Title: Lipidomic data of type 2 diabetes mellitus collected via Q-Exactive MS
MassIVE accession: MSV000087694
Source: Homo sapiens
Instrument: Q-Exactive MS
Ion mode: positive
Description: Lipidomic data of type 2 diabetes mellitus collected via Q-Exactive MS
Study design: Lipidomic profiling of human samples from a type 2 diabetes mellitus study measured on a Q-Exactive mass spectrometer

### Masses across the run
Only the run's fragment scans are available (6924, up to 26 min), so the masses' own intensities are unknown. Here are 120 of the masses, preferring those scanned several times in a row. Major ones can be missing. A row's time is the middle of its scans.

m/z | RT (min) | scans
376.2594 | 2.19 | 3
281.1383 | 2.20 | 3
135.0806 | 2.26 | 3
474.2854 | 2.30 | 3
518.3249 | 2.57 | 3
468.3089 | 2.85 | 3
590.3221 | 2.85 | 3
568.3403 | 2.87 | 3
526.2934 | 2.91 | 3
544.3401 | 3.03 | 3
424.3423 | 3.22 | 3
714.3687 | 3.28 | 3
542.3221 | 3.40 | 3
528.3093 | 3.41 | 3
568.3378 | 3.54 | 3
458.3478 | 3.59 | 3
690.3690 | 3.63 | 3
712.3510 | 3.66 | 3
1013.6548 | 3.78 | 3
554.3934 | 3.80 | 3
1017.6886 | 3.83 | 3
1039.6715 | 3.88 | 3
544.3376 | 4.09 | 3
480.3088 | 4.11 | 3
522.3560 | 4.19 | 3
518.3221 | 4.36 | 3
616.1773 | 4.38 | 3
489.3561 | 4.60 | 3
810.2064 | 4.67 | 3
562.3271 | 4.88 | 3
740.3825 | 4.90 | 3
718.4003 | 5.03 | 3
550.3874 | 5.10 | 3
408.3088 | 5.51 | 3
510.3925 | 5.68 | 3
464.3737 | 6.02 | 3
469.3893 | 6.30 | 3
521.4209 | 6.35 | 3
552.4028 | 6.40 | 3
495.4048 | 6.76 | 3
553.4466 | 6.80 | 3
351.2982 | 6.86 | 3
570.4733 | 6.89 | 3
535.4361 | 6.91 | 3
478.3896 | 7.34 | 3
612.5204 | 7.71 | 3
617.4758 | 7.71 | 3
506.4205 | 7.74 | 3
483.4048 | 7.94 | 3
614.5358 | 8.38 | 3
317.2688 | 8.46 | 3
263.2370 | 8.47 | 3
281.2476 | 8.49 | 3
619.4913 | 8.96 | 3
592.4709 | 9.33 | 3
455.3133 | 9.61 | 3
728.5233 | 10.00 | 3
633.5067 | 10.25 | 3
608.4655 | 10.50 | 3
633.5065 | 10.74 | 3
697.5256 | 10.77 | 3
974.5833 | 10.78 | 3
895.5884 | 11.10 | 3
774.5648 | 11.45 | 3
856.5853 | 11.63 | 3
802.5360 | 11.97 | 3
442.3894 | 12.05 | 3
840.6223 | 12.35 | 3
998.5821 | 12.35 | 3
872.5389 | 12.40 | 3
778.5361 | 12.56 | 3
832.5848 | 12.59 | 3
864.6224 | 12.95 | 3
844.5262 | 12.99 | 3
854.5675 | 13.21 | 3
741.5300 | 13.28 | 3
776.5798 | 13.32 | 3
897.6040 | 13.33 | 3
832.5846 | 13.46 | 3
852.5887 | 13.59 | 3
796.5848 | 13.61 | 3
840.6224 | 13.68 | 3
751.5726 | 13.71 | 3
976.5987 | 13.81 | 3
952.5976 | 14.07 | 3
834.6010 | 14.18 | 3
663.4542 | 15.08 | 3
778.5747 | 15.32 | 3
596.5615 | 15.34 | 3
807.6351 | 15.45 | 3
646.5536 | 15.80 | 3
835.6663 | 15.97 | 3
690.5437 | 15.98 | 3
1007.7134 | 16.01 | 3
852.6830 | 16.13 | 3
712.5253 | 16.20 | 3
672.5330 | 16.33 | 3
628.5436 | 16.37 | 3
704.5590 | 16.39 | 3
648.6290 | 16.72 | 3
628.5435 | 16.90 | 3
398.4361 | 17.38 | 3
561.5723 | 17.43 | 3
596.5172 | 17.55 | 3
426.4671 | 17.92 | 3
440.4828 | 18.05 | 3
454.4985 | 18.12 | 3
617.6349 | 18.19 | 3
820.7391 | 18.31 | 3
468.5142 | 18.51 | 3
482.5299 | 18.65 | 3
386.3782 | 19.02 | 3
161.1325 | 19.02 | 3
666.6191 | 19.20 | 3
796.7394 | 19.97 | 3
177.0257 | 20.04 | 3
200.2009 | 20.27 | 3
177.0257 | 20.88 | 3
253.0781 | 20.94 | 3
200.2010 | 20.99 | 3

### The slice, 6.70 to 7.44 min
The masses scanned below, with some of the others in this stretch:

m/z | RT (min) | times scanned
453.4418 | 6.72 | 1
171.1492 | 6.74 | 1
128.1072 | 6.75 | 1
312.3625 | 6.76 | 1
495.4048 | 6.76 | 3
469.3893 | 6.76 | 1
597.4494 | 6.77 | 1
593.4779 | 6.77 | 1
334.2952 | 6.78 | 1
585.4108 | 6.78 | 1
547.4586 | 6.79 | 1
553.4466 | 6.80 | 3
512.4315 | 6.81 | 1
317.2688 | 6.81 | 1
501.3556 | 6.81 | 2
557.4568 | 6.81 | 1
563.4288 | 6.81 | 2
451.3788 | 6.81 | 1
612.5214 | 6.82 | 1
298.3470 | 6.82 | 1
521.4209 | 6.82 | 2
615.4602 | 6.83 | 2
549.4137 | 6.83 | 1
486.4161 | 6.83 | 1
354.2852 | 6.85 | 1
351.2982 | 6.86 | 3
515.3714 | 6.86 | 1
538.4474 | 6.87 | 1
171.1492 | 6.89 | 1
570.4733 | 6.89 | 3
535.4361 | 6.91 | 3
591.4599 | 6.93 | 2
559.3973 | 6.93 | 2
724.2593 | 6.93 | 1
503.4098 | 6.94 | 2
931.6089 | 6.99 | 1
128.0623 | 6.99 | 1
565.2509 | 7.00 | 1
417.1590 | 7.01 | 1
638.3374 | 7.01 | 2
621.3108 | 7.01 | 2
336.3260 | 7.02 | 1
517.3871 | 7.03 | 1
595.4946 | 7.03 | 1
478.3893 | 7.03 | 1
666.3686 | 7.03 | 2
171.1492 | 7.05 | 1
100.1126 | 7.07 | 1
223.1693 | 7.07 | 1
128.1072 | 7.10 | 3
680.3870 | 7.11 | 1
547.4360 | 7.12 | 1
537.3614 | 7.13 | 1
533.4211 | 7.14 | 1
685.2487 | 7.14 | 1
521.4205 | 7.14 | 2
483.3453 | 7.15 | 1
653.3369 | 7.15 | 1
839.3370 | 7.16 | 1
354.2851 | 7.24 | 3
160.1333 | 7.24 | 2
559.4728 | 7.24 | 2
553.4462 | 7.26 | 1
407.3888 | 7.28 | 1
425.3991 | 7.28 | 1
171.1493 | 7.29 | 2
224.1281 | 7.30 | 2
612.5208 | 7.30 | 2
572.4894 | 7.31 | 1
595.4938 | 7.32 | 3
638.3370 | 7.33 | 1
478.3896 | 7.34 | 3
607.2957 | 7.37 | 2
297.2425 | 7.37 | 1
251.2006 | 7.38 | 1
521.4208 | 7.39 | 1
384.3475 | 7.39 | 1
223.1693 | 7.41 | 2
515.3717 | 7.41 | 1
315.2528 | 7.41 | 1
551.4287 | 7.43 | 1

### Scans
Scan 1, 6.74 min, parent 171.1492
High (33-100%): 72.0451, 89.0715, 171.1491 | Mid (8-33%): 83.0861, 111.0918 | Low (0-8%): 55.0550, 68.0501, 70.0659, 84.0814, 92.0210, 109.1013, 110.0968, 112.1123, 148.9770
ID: C9H19N2O+; most likely C9H18N2O as [M+H]+. No structure assigned.
Assigned peaks:
- 171.1491 precursor
- 111.0918 C6H11N2+
- 89.0715 C3H9N2O+
- 83.0861 C6H11+
- 72.0451 C3H6NO+
- 70.0659 C4H8N+
- 55.0550 C4H7+
Candidates for C9H18N2O [M+H]+, with the chance of each:
- 3-Cyclohexyl-1,1-dimethylurea, CN(C)C(=O)NC1CCCCC1 0.28
- something else 0.72

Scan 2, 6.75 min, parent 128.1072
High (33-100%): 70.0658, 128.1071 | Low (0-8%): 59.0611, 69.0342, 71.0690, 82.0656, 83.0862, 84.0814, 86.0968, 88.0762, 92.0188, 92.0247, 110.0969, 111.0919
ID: Ion formula C7H14NO+; adduct and structure open.
Assigned peaks:
- 128.1071 precursor
- 110.0969 C7H12N+
- 88.0762 C4H10NO+
- 84.0814 C5H10N+
- 82.0656 C5H8N+
- 70.0658 C4H8N+

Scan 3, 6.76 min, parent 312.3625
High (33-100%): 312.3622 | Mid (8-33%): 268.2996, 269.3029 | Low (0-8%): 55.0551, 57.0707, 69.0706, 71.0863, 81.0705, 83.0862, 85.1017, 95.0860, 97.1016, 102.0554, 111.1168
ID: Ion formula C21H46N+; adduct and structure open.

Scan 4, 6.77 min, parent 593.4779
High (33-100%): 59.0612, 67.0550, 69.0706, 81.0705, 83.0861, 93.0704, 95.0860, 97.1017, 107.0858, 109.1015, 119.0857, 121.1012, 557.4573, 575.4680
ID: Tentative composition C36H65O6+.
Assigned peaks:
- 575.4680 C36H63O5+
- 557.4573 C36H61O4+
- 121.1012 C9H13+
- 119.0857 C9H11+
- 109.1015 C8H13+
- 107.0858 C8H11+
- 97.1017 C7H13+
- 95.0860 C7H11+
- 93.0704 C7H9+
- 83.0861 C6H11+
- 81.0705 C6H9+
- 69.0706 C5H9+
- 67.0550 C5H7+

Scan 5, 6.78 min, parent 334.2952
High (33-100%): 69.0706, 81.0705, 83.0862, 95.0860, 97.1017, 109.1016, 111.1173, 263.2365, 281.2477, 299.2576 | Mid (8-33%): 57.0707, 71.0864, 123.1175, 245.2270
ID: C18H40NO4+; most likely C18H36O4 as [M+NH4]+. No structure assigned.
Assigned peaks:
- 281.2477 C18H33O2+
- 245.2270 C18H29+
- 123.1175 C9H15+
- 111.1173 C8H15+
- 109.1016 C8H13+
- 97.1017 C7H13+
- 95.0860 C7H11+
- 83.0862 C6H11+
- 81.0705 C6H9+
- 71.0864 C5H11+
- 69.0706 C5H9+
- 57.0707 C4H9+
Candidates for C18H36O4 [M+NH4]+, with the chance of each:
- 6,7-dihydroxyoctadecanoic acid, CCCCCCCCCCCC(O)C(O)CCCCC(=O)O 0.07
- 9,10-Dihydroxystearic acid, CCCCCCCCC(O)C(O)CCCCCCCC(=O)O 0.04
- 7,8-dihydroxy stearic acid, CCCCCCCCCCC(O)C(O)CCCCCC(=O)O 0.03
- 8,9-dihydroxyoctadecanoic acid, CCCCCCCCCC(O)C(O)CCCCCCC(=O)O 0.03
- something else 0.83

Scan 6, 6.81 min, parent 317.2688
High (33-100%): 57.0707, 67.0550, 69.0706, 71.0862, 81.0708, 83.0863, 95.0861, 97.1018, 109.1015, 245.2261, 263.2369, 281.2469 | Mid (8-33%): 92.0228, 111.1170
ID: Comes out with scan 5, and the two masses fit one molecule, C18H36O4, as [M+NH4]+ there and [M+H]+ here. [M+H]+ of C18H36O4; probably 9,10-Dihydroxystearic acid, CCCCCCCCC(O)C(O)CCCCCCCC(=O)O or a near isomer. Likely class: Fatty Acyls.
Assigned peaks:
- 111.1170 C8H15+
- 109.1015 C8H13+
- 97.1018 C7H13+
- 95.0861 C7H11+
- 83.0863 C6H11+
- 81.0708 C6H9+
- 71.0862 C5H11+
- 69.0706 C5H9+
- 67.0550 C5H7+
- 57.0707 C4H9+

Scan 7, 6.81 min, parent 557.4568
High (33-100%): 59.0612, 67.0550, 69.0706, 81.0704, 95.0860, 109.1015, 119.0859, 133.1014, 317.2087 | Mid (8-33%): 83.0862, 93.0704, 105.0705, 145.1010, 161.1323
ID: Ion formula C36H61O4+; adduct and structure open. Likely class: Fatty Acyls.
Assigned peaks:
- 161.1323 C12H17+
- 145.1010 C11H13+
- 133.1014 C10H13+
- 119.0859 C9H11+
- 109.1015 C8H13+
- 105.0705 C8H9+
- 95.0860 C7H11+
- 93.0704 C7H9+
- 83.0862 C6H11+
- 81.0704 C6H9+
- 69.0706 C5H9+
- 67.0550 C5H7+

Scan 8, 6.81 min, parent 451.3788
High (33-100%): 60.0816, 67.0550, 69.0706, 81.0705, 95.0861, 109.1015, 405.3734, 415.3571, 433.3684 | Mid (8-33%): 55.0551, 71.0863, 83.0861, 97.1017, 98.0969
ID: Tentative composition C28H51O4+.
Assigned peaks:
- 433.3684 C28H49O3+
- 405.3734 C27H49O2+
- 109.1015 C8H13+
- 97.1017 C7H13+
- 95.0861 C7H11+
- 83.0861 C6H11+
- 81.0705 C6H9+
- 71.0863 C5H11+
- 69.0706 C5H9+
- 67.0550 C5H7+
- 55.0551 C4H7+

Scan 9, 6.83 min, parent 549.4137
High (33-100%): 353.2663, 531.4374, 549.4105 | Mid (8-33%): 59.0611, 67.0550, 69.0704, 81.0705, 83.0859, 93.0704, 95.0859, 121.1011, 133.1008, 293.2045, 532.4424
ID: By mass alone: 95.0859 C7H11+, 93.0704 C7H9+, 83.0859 C6H11+, 81.0705 C6H9+, 69.0704 C5H9+. No formula scored well. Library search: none.

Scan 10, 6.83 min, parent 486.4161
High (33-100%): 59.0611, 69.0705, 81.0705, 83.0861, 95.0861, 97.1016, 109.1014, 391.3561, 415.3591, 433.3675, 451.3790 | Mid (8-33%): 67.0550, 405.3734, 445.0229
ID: C28H56NO5+; most likely C28H52O5 as [M+NH4]+. No structure assigned. Likely class: Fatty Acyls.
Assigned peaks:
- 451.3790 C28H51O4+
- 415.3591 C28H47O2+
- 405.3734 C27H49O2+
- 109.1014 C8H13+
- 97.1016 C7H13+
- 95.0861 C7H11+
- 83.0861 C6H11+
- 81.0705 C6H9+
- 69.0705 C5H9+
- 67.0550 C5H7+

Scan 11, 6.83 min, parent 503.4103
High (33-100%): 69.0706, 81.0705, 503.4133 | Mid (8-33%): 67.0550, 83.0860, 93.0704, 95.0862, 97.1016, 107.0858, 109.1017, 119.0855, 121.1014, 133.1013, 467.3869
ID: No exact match. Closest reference: Panaxadiol, CC1(C)CCCC(C)(C2CCC3(C)C2C(O)CC2C4(C)CCC(O)C(C)(C)C4CCC23C)O1 ([M+H]+ 461.3989), shifted by +42.0106 (+C2H2O). Ion C32H55O4+, neutral C32H54O4. The scaffold is a hypothesis.
Assigned peaks:
- 503.4133 precursor
- 133.1013 C10H13+
- 121.1014 C9H13+
- 119.0855 C9H11+
- 109.1017 C8H13+
- 107.0858 C8H11+
- 97.1016 C7H13+
- 95.0862 C7H11+
- 93.0704 C7H9+
- 83.0860 C6H11+
- 81.0705 C6H9+
- 69.0706 C5H9+
- 67.0550 C5H7+

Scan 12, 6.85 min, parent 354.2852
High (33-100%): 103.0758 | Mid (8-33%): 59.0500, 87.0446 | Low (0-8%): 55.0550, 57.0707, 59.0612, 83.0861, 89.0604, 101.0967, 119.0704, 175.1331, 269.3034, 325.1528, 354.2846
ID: C17H40NO6+; most likely C17H36O6 as [M+NH4]+. No structure assigned.
Assigned peaks:
- 354.2846 precursor
- 175.1331 C9H19O3+
- 119.0704 C5H11O3+
- 103.0758 C5H11O2+
- 87.0446 C4H7O2+
- 59.0500 C3H7O+
- 57.0707 C4H9+
Candidates for C17H36O6 [M+NH4]+, with the chance of each:
- CCCCOCCOCCOCOCCOCCOCCCC 0.42
- something else 0.58

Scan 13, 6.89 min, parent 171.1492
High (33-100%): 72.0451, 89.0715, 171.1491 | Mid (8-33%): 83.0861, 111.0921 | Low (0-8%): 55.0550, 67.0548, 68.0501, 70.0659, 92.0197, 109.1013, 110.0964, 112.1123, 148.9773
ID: C9H19N2O+; most likely C9H18N2O as [M+H]+. No structure assigned.
Assigned peaks:
- 171.1491 precursor
- 111.0921 C6H11N2+
- 89.0715 C3H9N2O+
- 83.0861 C6H11+
- 72.0451 C3H6NO+
- 70.0659 C4H8N+
- 55.0550 C4H7+
Candidates for C9H18N2O [M+H]+, with the chance of each:
- 3-Cyclohexyl-1,1-dimethylurea, CN(C)C(=O)NC1CCCCC1 0.28
- something else 0.72

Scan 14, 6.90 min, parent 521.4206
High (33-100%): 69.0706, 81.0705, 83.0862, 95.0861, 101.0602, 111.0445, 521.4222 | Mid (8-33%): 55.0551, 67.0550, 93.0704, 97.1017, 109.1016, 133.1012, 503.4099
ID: Precursor ion composition C32H57O5+; no structure assigned.
Assigned peaks:
- 521.4222 precursor
- 133.1012 C10H13+
- 111.0445 C6H7O2+
- 109.1016 C8H13+
- 101.0602 C5H9O2+
- 97.1017 C7H13+
- 95.0861 C7H11+
- 93.0704 C7H9+
- 83.0862 C6H11+
- 81.0705 C6H9+
- 69.0706 C5H9+
- 67.0550 C5H7+
- 55.0551 C4H7+

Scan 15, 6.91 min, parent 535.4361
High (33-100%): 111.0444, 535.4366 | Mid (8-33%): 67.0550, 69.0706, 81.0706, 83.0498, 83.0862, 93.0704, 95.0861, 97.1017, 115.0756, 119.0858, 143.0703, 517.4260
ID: The ion is best explained as C33H59O5+.
Assigned peaks:
- 535.4366 precursor
- 517.4260 C33H57O4+
- 143.0703 C7H11O3+
- 119.0858 C9H11+
- 115.0756 C6H11O2+
- 111.0444 C6H7O2+
- 97.1017 C7H13+
- 95.0861 C7H11+
- 93.0704 C7H9+
- 83.0862 C6H11+
- 83.0498 C5H7O+
- 81.0706 C6H9+
- 69.0706 C5H9+
- 67.0550 C5H7+

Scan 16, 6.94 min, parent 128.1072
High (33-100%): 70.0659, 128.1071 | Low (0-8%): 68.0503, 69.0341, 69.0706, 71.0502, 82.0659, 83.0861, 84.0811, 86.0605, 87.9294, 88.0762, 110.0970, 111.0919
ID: Ion formula C7H14NO+; adduct and structure open.
Assigned peaks:
- 128.1071 precursor
- 110.0970 C7H12N+
- 88.0762 C4H10NO+
- 86.0605 C4H8NO+
- 70.0659 C4H8N+

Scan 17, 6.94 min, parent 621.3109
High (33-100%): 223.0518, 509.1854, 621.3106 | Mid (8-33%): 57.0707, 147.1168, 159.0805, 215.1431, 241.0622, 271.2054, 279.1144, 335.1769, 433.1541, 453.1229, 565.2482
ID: C33H51O7P2+; most likely C33H50O7P2 as [M+H]+. No structure assigned. Likely class: Benzene and substituted derivatives.
Assigned peaks:
- 621.3106 precursor
- 335.1769 C12H33O6P2+
- 223.0518 C11H12O3P+
- 215.1431 C15H19O+
- 159.0805 C11H11O+
- 147.1168 C11H15+
- 57.0707 C4H9+

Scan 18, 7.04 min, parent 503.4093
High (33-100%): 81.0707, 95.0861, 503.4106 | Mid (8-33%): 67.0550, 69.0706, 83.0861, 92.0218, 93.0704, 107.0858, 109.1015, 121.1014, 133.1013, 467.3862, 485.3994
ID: Ion formula C32H55O4+; adduct and structure open.
Assigned peaks:
- 503.4106 precursor
- 485.3994 C32H53O3+
- 133.1013 C10H13+
- 121.1014 C9H13+
- 109.1015 C8H13+
- 107.0858 C8H11+
- 95.0861 C7H11+
- 93.0704 C7H9+
- 83.0861 C6H11+
- 81.0707 C6H9+
- 69.0706 C5H9+
- 67.0550 C5H7+

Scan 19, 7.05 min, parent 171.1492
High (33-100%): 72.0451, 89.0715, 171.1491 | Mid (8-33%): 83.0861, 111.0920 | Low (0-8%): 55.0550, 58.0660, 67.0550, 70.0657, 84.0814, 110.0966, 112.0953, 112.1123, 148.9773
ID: C9H19N2O+; most likely C9H18N2O as [M+H]+. No structure assigned.
Assigned peaks:
- 171.1491 precursor
- 111.0920 C6H11N2+
- 89.0715 C3H9N2O+
- 83.0861 C6H11+
- 72.0451 C3H6NO+
- 70.0657 C4H8N+
- 55.0550 C4H7+
Candidates for C9H18N2O [M+H]+, with the chance of each:
- 3-Cyclohexyl-1,1-dimethylurea, CN(C)C(=O)NC1CCCCC1 0.28
- something else 0.72

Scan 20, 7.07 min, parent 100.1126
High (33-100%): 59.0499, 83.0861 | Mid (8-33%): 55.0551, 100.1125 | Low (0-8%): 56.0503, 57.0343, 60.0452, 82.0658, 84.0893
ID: Ion formula C6H14N+; adduct and structure open.
Assigned peaks:
- 100.1125 precursor
- 83.0861 C6H11+
- 55.0551 C4H7+

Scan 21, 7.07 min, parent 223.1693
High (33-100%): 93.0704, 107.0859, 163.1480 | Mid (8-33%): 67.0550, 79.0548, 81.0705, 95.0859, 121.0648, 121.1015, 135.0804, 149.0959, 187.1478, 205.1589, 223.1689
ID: Ion formula C14H23O2+; adduct and structure open.
Assigned peaks:
- 223.1689 precursor
- 205.1589 C14H21O+
- 163.1480 C12H19+
- 149.0959 C10H13O+
- 135.0804 C9H11O+
- 121.1015 C9H13+
- 121.0648 C8H9O+
- 107.0859 C8H11+
- 95.0859 C7H11+
- 93.0704 C7H9+
- 81.0705 C6H9+
- 79.0548 C6H7+
- 67.0550 C5H7+

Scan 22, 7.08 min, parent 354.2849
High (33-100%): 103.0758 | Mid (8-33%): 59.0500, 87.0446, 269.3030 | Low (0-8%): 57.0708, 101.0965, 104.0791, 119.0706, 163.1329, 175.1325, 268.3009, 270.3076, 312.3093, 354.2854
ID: C17H40NO6+; most likely C17H36O6 as [M+NH4]+. No structure assigned. Likely class: Organooxygen compounds.
Assigned peaks:
- 354.2854 precursor
- 103.0758 C5H11O2+
- 87.0446 C4H7O2+
- 59.0500 C3H7O+
- 57.0708 C4H9+
Candidates for C17H36O6 [M+NH4]+, with the chance of each:
- CCCCOCCOCCOCOCCOCCOCCCC 0.42
- something else 0.58

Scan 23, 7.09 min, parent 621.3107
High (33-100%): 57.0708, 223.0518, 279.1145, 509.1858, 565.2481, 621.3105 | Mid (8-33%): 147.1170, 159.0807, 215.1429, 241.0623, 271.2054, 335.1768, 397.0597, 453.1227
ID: C33H51O7P2+; most likely C33H50O7P2 as [M+H]+. No structure assigned.
Assigned peaks:
- 621.3105 precursor
- 509.1858 C25H35O7P2+
- 335.1768 C12H33O6P2+
- 223.0518 C11H12O3P+
- 215.1429 C15H19O+
- 159.0807 C11H11O+
- 147.1170 C11H15+
- 57.0708 C4H9+

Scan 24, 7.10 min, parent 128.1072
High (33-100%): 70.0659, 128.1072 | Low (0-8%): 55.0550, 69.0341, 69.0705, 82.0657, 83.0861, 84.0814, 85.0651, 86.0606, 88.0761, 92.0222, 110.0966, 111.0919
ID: Ion formula C7H14NO+; adduct and structure open.
Assigned peaks:
- 128.1072 precursor
- 84.0814 C5H10N+
- 83.0861 C6H11+
- 70.0659 C4H8N+

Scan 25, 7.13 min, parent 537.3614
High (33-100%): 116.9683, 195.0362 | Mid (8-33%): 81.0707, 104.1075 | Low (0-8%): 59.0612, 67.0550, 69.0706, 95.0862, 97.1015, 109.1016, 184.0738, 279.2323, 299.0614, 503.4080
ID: By mass alone: 104.1075 C5H14NO+, 95.0862 C7H11+, 69.0706 C5H9+. No formula scored well. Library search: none.

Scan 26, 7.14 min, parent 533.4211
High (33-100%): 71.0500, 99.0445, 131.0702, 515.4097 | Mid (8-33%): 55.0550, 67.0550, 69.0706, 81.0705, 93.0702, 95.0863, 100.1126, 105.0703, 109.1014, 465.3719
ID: Tentative composition C33H57O5+.
Assigned peaks:
- 131.0702 C6H11O3+
- 109.1014 C8H13+
- 105.0703 C8H9+
- 99.0445 C5H7O2+
- 95.0863 C7H11+
- 93.0702 C7H9+
- 81.0705 C6H9+
- 71.0500 C4H7O+
- 69.0706 C5H9+
- 67.0550 C5H7+
- 55.0550 C4H7+

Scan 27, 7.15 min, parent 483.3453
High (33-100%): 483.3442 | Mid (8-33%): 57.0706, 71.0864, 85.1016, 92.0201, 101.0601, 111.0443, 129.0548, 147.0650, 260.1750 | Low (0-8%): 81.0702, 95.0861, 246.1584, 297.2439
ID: Ion formula C29H48NaO4+; adduct and structure open. This ion alone may not settle the call.
Assigned peaks:
- 483.3442 precursor
- 297.2439 C18H33O3+
- 147.0650 C6H11O4+
- 129.0548 C6H9O3+
- 111.0443 C6H7O2+
- 101.0601 C5H9O2+
- 95.0861 C7H11+
- 85.1016 C6H13+
- 81.0702 C6H9+
- 71.0864 C5H11+
- 57.0706 C4H9+

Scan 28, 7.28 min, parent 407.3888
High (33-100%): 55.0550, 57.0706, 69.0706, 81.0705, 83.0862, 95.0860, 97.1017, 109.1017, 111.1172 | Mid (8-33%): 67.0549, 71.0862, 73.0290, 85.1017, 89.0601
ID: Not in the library, but it fragments like FA 22:1 offset by +68.0626 = +C5H8. Ion C27H51O2+, neutral C27H50O2. The formula is firmer than the structure.
Assigned peaks:
- 111.1172 C8H15+
- 109.1017 C8H13+
- 97.1017 C7H13+
- 95.0860 C7H11+
- 85.1017 C6H13+
- 83.0862 C6H11+
- 81.0705 C6H9+
- 71.0862 C5H11+
- 69.0706 C5H9+
- 67.0549 C5H7+
- 57.0706 C4H9+
- 55.0550 C4H7+

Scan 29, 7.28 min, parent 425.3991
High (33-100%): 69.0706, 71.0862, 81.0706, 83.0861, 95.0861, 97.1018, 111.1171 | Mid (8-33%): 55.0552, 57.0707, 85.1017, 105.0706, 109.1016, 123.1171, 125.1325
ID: C27H53O3+; most likely C27H52O3 as [M+H]+. No structure assigned.
Assigned peaks:
- 125.1325 C9H17+
- 123.1171 C9H15+
- 111.1171 C8H15+
- 109.1016 C8H13+
- 105.0706 C8H9+
- 97.1018 C7H13+
- 95.0861 C7H11+
- 85.1017 C6H13+
- 83.0861 C6H11+
- 81.0706 C6H9+
- 71.0862 C5H11+
- 69.0706 C5H9+
- 57.0707 C4H9+
- 55.0552 C4H7+

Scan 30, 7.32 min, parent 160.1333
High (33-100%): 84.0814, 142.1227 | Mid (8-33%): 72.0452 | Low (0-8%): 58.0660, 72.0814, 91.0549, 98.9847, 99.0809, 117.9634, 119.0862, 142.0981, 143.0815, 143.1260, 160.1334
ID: Ion formula C8H18NO2+; adduct and structure open.
Assigned peaks:
- 160.1334 precursor
- 142.1227 C8H16NO+
- 84.0814 C5H10N+
- 72.0814 C4H10N+
- 72.0452 C3H6NO+
- 58.0660 C3H8N+

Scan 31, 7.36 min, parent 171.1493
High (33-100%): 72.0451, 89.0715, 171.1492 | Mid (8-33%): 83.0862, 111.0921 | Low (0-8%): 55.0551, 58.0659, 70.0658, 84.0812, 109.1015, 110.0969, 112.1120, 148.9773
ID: C9H19N2O+; most likely C9H18N2O as [M+H]+. No structure assigned.
Assigned peaks:
- 171.1492 precursor
- 112.1120 C7H14N+
- 111.0921 C6H11N2+
- 89.0715 C3H9N2O+
- 83.0862 C6H11+
- 72.0451 C3H6NO+
- 70.0658 C4H8N+
- 55.0551 C4H7+
Candidates for C9H18N2O [M+H]+, with the chance of each:
- 3-Cyclohexyl-1,1-dimethylurea, CN(C)C(=O)NC1CCCCC1 0.28
- something else 0.72

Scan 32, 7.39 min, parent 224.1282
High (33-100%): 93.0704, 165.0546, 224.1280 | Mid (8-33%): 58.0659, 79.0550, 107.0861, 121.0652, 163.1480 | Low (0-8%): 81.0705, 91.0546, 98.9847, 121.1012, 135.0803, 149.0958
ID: Ion formula C12H18NO3+; adduct and structure open.
Assigned peaks:
- 224.1280 precursor
- 165.0546 C9H9O3+
- 149.0958 C10H13O+
- 135.0803 C9H11O+
- 121.1012 C9H13+
- 121.0652 C8H9O+
- 107.0861 C8H11+
- 93.0704 C7H9+
- 91.0546 C7H7+
- 81.0705 C6H9+
- 79.0550 C6H7+
- 58.0659 C3H8N+
Candidates for C12H18NO3 [M]+, with the chance of each:
- tyrosine betaine, C[N+](C)(C)C(Cc1ccc(O)cc1)C(=O)O 0.10
- C[N+](C)(C)CC(OC(=O)O)c1ccccc1 (in silico) 0.05
- something else 0.85

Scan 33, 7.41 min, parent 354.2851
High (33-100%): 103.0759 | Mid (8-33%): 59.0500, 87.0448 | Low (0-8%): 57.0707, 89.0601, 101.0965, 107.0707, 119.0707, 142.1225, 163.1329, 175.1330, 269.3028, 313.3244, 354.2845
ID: C17H40NO6+; most likely C17H36O6 as [M+NH4]+. No structure assigned. Likely class: Organooxygen compounds.
Assigned peaks:
- 354.2845 precursor
- 175.1330 C9H19O3+
- 119.0707 C5H11O3+
- 103.0759 C5H11O2+
- 87.0448 C4H7O2+
- 59.0500 C3H7O+
Candidates for C17H36O6 [M+NH4]+, with the chance of each:
- CCCCOCCOCCOCOCCOCCOCCCC 0.42
- something else 0.58

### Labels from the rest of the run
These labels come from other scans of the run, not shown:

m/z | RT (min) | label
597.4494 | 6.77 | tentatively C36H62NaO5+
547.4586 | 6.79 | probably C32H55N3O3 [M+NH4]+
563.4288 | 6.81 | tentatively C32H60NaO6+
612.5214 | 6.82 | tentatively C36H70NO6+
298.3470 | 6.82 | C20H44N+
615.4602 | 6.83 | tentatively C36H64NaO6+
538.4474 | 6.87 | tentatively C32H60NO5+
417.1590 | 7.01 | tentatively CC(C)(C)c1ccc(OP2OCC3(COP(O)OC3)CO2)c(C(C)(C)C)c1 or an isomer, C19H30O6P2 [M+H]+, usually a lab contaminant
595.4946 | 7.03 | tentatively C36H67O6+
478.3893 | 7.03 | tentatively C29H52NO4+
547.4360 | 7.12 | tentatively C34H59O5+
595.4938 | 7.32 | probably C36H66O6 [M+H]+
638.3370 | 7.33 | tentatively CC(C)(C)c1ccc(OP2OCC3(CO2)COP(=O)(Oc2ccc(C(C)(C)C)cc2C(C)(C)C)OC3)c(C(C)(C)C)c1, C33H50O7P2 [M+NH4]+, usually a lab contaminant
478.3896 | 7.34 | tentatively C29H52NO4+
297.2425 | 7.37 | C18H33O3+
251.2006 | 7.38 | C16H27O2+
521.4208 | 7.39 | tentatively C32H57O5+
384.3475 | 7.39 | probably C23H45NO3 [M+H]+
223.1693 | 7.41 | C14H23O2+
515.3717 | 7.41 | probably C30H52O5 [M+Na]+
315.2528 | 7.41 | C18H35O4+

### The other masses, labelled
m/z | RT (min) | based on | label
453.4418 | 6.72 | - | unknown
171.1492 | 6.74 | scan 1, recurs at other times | probably C9H18N2O [M+H]+ (perhaps background, or a peak's tail)
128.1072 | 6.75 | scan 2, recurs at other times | C7H14NO+ (perhaps background, or a peak's tail)
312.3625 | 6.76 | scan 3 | probably C21H46N+
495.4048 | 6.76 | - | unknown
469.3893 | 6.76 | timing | probably [M+H]+ of the molecule that gives 486.4161 (C28H52O5)
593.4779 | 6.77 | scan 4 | tentatively C36H65O6+
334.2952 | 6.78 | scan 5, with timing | probably [M+NH4]+ of the molecule that gives 317.2688 (likely 9,10-Dihydroxystearic acid or an isomer)
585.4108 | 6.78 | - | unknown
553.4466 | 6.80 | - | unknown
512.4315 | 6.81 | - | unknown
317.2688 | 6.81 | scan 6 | likely 9,10-Dihydroxystearic acid or an isomer, C18H36O4 [M+H]+
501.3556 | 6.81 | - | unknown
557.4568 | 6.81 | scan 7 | C36H61O4+
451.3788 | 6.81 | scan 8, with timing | probably [M+H-H2O]+ of the molecule that gives 486.4161 (C28H52O5)
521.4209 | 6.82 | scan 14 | C32H57O5+
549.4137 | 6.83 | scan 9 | unknown
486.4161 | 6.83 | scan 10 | probably C28H52O5 [M+NH4]+
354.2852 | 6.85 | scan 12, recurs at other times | probably C17H36O6 [M+NH4]+ (perhaps background, or a peak's tail)
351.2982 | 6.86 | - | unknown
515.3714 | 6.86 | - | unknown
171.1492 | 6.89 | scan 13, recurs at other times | probably C9H18N2O [M+H]+ (perhaps background, or a peak's tail)
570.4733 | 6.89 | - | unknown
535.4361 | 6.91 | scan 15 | C33H59O5+
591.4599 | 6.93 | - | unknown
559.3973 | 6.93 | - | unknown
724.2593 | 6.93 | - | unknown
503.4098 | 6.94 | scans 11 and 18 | probably C32H54O4 [M+H]+
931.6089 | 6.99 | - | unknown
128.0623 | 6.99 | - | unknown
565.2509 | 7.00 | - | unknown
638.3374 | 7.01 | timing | probably [M+NH4]+ of the molecule that gives 621.3108 (C33H50O7P2)
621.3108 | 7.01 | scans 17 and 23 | probably C33H50O7P2 [M+H]+
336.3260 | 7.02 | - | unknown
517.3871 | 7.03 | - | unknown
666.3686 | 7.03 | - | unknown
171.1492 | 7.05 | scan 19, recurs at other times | probably C9H18N2O [M+H]+ (perhaps background, or a peak's tail)
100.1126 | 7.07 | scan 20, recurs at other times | C6H14N+ (perhaps background, or a peak's tail)
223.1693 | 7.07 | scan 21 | C14H23O2+
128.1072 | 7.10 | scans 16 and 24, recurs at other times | C7H14NO+ (perhaps background, or a peak's tail)
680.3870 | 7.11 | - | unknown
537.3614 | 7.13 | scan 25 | unknown
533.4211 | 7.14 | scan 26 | tentatively C33H57O5+
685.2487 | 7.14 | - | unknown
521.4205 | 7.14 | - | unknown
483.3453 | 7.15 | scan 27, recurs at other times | probably C29H48NaO4+ (perhaps background, or a peak's tail)
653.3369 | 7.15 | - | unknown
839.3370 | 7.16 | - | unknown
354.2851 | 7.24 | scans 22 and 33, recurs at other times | probably C17H36O6 [M+NH4]+ (perhaps background, or a peak's tail)
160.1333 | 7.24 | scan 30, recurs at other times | C8H18NO2+ (perhaps background, or a peak's tail)
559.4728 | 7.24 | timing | probably [M+H-2H2O]+ of the molecule that gives 595.4938 (C36H66O6)
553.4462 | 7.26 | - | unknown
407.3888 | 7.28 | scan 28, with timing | probably [M+H-H2O]+ of the molecule that gives 425.3991 (C27H52O3)
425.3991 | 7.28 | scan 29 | probably C27H52O3 [M+H]+
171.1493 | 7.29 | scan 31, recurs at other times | probably C9H18N2O [M+H]+ (perhaps background, or a peak's tail)
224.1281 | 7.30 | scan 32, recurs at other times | C12H18NO3+ (perhaps background, or a peak's tail)
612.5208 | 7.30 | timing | probably [M+NH4]+ of the molecule that gives 595.4938 (C36H66O6)
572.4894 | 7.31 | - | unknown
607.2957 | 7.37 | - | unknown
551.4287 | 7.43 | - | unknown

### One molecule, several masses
- At 6.81 min, 2 masses probably come from one molecule, likely 9,10-Dihydroxystearic acid or an isomer (C18H36O4): 317.2688 [M+H]+ and 334.2952 [M+NH4]+.
- At 6.83 min, 3 masses probably come from one molecule, C28H52O5: 486.4161 [M+NH4]+, 469.3893 [M+H]+ and 451.3788 [M+H-H2O]+.
- At 7.01 min, 2 masses probably come from one molecule, C33H50O7P2: 621.3108 [M+H]+ and 638.3374 [M+NH4]+.
- At 7.28 min, 2 masses probably come from one molecule, C27H52O3: 425.3991 [M+H]+ and 407.3888 [M+H-H2O]+.
- At 7.32 min, 3 masses probably come from one molecule, C36H66O6: 595.4938 [M+H]+, 612.5208 [M+NH4]+ and 559.4728 [M+H-2H2O]+.